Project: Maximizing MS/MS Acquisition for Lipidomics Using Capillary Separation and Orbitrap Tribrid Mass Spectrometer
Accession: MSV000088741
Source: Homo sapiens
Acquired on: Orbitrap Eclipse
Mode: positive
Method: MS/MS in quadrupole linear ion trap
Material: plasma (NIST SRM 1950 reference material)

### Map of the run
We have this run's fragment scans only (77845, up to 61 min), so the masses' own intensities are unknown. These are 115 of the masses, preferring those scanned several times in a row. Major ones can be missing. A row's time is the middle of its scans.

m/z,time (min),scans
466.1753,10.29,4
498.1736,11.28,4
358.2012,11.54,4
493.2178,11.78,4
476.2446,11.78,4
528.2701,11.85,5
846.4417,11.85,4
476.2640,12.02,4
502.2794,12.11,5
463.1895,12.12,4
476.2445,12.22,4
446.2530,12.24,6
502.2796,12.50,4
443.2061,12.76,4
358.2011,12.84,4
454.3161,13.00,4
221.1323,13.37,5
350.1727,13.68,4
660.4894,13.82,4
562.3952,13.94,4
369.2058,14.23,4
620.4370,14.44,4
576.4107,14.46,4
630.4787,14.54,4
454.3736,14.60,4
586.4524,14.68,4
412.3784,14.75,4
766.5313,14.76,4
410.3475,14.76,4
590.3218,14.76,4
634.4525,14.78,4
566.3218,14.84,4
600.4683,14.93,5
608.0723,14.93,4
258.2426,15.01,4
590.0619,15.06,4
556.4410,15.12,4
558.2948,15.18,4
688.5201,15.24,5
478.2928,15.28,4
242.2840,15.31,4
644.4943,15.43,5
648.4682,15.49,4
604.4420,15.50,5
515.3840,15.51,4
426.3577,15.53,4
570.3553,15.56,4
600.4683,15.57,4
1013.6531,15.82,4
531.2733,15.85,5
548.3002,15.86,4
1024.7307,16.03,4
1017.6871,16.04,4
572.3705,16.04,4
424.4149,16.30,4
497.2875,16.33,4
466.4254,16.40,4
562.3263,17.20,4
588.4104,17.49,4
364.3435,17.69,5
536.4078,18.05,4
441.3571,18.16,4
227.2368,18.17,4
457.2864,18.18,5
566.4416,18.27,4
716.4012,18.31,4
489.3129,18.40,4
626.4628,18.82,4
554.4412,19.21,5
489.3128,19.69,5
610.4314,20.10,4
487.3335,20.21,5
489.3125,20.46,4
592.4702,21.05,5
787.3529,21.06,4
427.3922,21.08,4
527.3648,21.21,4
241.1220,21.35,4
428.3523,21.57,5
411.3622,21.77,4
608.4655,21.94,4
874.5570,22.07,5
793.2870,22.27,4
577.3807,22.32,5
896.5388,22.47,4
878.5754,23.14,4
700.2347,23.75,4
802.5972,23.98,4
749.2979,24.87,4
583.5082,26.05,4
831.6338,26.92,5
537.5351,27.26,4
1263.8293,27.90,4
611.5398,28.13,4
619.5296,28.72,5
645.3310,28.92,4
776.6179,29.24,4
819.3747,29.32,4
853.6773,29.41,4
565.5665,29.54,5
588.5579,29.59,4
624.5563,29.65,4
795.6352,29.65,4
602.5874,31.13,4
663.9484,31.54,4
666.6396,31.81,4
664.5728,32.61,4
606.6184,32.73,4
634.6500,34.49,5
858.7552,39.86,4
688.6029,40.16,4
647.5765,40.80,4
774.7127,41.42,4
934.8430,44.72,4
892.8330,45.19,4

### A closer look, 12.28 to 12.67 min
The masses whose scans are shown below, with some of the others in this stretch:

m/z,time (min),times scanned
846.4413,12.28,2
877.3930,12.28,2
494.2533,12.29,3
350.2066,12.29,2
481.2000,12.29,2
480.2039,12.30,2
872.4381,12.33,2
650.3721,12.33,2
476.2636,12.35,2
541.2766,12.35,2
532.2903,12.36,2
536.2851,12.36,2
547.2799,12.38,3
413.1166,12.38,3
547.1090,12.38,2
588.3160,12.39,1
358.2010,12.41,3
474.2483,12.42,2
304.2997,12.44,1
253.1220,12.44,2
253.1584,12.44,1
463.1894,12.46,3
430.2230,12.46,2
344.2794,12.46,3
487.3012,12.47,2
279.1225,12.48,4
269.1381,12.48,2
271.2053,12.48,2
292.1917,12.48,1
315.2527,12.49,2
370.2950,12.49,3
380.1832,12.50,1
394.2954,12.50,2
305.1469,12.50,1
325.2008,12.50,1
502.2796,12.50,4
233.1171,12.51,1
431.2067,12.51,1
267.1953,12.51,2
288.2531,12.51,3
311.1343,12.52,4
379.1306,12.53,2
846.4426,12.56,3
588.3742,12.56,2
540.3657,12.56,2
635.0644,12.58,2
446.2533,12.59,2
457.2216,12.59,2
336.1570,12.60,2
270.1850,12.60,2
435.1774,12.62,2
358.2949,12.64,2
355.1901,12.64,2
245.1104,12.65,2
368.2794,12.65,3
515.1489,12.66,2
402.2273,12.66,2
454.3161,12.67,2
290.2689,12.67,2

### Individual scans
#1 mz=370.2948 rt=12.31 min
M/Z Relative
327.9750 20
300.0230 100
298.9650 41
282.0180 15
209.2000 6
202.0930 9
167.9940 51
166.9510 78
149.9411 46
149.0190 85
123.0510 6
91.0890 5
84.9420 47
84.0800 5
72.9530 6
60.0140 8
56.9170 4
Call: Composition C21H40NO4+; not identified further. A better scan would help confirm this. Much of the strong signal is not assigned to this ion.

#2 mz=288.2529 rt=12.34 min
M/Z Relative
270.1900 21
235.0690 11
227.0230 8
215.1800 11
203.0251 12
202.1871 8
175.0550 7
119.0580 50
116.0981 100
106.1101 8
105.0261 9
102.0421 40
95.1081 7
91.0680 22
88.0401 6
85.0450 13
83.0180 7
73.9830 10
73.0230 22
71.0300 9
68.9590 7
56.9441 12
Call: Best ion formula, uncertain: C16H34NO3+. A better scan would help confirm this.

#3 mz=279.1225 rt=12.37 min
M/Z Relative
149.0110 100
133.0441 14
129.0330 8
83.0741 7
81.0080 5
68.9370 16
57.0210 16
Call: Composition C15H19O5+; not identified further. A better scan would help confirm this. Much of the strong signal is not assigned to this ion.

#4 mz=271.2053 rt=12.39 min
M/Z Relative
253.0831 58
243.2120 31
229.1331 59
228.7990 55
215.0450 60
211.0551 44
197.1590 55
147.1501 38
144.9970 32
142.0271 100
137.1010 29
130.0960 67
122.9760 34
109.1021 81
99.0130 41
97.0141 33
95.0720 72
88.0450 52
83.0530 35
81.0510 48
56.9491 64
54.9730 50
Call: Best ion formula, uncertain: C19H27O+. This ion alone may not settle the call. Much of the strong signal is not assigned to this ion.

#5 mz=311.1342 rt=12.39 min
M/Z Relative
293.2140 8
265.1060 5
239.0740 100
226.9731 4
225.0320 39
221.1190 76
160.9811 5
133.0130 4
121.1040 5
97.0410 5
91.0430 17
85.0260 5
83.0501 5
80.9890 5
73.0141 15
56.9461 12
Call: Reads as siloxane background ion. A better scan would help confirm this. (p = 0.93)

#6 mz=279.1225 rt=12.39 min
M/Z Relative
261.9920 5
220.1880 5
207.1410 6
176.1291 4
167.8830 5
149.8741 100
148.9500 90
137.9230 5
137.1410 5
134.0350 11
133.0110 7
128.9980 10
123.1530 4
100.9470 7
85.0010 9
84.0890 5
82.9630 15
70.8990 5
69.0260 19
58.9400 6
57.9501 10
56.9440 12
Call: Composition C15H19O5+; not identified further. A better scan would help confirm this. Much of the strong signal is not assigned to this ion.

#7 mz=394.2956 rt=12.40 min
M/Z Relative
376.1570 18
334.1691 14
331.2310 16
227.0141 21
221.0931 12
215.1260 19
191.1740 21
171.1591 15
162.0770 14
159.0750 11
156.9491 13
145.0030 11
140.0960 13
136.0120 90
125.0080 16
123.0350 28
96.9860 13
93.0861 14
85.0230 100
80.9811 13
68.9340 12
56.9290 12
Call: Best ion formula, uncertain: C23H40NO4+. A better scan would help confirm this.

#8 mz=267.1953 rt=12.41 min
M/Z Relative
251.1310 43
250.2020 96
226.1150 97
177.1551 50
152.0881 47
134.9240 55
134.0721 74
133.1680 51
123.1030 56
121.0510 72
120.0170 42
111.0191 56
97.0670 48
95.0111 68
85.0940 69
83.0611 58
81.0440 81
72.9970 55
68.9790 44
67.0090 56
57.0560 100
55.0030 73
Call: No annotation.

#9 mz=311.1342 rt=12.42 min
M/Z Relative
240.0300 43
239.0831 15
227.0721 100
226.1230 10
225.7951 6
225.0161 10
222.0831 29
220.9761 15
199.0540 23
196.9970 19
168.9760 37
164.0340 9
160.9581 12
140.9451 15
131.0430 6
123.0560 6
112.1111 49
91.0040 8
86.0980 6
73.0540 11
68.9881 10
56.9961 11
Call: Reads as siloxane background ion. A better scan would help confirm this. (p = 0.93)

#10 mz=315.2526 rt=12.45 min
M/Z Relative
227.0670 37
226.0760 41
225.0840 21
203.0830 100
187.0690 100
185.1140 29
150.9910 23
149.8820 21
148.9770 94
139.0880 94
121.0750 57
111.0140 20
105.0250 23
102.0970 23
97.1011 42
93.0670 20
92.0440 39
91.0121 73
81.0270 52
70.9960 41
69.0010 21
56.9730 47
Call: Best ion formula, uncertain: C18H35O4+. A better scan would help confirm this. Much of the strong signal is not assigned to this ion.

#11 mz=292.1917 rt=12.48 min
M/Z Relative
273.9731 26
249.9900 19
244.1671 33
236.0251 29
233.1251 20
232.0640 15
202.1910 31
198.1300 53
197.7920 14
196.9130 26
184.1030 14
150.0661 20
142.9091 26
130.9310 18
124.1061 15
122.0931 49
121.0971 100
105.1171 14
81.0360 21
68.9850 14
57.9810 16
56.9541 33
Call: Unknown.

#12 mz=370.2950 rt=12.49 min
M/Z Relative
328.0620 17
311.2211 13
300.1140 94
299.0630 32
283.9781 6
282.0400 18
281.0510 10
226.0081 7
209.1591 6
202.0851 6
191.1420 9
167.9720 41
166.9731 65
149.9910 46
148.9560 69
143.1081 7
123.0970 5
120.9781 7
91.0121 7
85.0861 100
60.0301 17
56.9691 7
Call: Best ion formula, uncertain: C21H40NO4+. Much of the strong signal is not assigned to this ion.

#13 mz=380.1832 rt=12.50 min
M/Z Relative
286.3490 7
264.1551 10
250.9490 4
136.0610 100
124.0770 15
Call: Best ion formula, uncertain: C21H27NNaO4+. This ion alone may not settle the call. (p = 0.88).
Peak assignments:
  136.0610 = C4H10NO4+

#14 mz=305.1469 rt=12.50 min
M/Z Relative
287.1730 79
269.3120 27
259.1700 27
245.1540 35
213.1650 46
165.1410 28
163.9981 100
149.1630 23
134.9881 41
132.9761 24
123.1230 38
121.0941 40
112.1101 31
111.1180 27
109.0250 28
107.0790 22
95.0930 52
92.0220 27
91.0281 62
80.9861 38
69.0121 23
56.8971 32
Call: Best ion formula, uncertain: C14H22N2NaO4+. This ion alone may not settle the call.

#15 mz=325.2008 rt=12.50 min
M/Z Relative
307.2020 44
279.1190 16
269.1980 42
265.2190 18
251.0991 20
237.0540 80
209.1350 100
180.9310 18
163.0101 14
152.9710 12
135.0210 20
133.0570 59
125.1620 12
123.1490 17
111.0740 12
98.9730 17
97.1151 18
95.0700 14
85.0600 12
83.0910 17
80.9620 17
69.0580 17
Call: Best ion formula, uncertain: C18H29O5+. A better scan would help confirm this. Much of the strong signal is not assigned to this ion.

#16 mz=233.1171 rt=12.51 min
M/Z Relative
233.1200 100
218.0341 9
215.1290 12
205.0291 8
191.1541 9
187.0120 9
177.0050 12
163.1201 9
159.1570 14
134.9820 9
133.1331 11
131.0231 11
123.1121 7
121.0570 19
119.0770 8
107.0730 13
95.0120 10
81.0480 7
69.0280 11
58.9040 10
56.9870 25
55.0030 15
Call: No confident match or formula.

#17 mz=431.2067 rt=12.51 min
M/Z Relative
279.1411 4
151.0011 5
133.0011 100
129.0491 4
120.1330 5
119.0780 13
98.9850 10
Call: Composition C24H31O7+; not identified further. A better scan would help confirm this. Much of the strong signal is not assigned to this ion.

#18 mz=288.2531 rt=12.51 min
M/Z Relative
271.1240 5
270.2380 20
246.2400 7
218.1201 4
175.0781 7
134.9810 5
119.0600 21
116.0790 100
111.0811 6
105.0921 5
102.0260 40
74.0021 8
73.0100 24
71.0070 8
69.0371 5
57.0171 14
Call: Best ion formula, uncertain: C16H34NO3+.

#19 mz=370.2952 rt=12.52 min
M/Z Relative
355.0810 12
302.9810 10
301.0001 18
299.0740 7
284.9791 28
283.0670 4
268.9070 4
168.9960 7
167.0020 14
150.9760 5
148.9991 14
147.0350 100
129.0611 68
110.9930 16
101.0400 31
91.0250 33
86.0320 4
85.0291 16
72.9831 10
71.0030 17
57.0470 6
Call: Composition C21H40NO4+; not identified further. A better scan would help confirm this. Much of the strong signal is not assigned to this ion.

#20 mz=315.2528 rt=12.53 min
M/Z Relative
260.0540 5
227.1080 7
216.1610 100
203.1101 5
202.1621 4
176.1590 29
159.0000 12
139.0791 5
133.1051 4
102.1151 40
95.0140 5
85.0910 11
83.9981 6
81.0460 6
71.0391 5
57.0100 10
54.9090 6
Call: Best ion formula, uncertain: C18H35O4+. A better scan would help confirm this. Much of the strong signal is not assigned to this ion.

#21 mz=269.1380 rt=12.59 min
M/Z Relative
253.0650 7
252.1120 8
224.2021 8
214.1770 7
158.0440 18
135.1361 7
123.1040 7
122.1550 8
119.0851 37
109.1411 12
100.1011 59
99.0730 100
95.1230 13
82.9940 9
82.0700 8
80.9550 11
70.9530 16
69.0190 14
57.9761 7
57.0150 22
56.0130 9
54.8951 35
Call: Unknown.

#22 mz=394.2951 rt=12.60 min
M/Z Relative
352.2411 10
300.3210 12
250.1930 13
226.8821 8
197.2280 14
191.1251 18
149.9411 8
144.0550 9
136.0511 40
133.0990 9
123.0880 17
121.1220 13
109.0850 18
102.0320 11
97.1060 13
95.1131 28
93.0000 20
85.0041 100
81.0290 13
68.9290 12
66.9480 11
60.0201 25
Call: Best ion formula, uncertain: C23H40NO4+. A better scan would help confirm this.

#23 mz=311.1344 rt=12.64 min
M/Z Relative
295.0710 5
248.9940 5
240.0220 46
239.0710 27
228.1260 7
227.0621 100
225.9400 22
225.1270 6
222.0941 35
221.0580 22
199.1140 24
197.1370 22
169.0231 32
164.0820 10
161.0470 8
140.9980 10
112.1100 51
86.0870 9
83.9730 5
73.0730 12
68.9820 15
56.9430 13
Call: Reads as siloxane background ion. A better scan would help confirm this. (p = 0.93)

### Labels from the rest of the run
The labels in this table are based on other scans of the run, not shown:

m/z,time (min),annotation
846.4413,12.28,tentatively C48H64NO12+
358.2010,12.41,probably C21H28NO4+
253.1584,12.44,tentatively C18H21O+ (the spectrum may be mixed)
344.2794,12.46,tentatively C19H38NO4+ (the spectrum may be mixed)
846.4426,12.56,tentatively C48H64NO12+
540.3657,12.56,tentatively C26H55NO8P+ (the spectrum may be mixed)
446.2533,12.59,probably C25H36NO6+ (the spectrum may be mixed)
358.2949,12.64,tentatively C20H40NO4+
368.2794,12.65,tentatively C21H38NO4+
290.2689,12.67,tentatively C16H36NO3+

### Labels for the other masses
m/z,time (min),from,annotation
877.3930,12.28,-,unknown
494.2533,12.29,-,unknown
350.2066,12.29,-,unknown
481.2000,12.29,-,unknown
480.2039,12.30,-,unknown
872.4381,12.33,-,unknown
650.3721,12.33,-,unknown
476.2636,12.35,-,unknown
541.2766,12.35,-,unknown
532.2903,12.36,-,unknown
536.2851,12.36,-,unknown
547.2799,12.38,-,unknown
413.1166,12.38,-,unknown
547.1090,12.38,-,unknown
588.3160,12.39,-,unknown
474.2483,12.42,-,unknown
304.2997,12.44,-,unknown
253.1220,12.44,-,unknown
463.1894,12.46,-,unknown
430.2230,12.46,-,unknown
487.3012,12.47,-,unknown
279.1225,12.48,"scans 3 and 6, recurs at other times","probably C15H19O5+ (the spectrum may be mixed) (perhaps background, or a peak's tail)"
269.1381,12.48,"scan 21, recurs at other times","unknown (perhaps background, or a peak's tail)"
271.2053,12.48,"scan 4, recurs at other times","tentatively C19H27O+ (the spectrum may be mixed) (perhaps background, or a peak's tail)"
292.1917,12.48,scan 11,unknown
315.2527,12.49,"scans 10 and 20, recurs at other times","tentatively C18H35O4+ (the spectrum may be mixed) (perhaps background, or a peak's tail)"
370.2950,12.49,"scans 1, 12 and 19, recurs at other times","probably C21H40NO4+ (the spectrum may be mixed) (perhaps background, or a peak's tail)"
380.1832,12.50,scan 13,tentatively C21H27NNaO4+
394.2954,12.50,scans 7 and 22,tentatively C23H40NO4+
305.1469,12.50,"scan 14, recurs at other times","tentatively C14H22N2NaO4+ (perhaps background, or a peak's tail)"
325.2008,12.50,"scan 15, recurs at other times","tentatively C18H29O5+ (the spectrum may be mixed) (perhaps background, or a peak's tail)"
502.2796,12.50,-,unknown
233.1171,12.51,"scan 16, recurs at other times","unknown (perhaps background, or a peak's tail)"
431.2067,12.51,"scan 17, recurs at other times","probably C24H31O7+ (the spectrum may be mixed) (perhaps background, or a peak's tail)"
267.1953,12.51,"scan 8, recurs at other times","unknown (perhaps background, or a peak's tail)"
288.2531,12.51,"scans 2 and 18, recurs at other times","tentatively C16H34NO3+ (perhaps background, or a peak's tail)"
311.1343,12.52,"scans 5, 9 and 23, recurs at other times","probably a siloxane background ion (perhaps background, or a peak's tail)"
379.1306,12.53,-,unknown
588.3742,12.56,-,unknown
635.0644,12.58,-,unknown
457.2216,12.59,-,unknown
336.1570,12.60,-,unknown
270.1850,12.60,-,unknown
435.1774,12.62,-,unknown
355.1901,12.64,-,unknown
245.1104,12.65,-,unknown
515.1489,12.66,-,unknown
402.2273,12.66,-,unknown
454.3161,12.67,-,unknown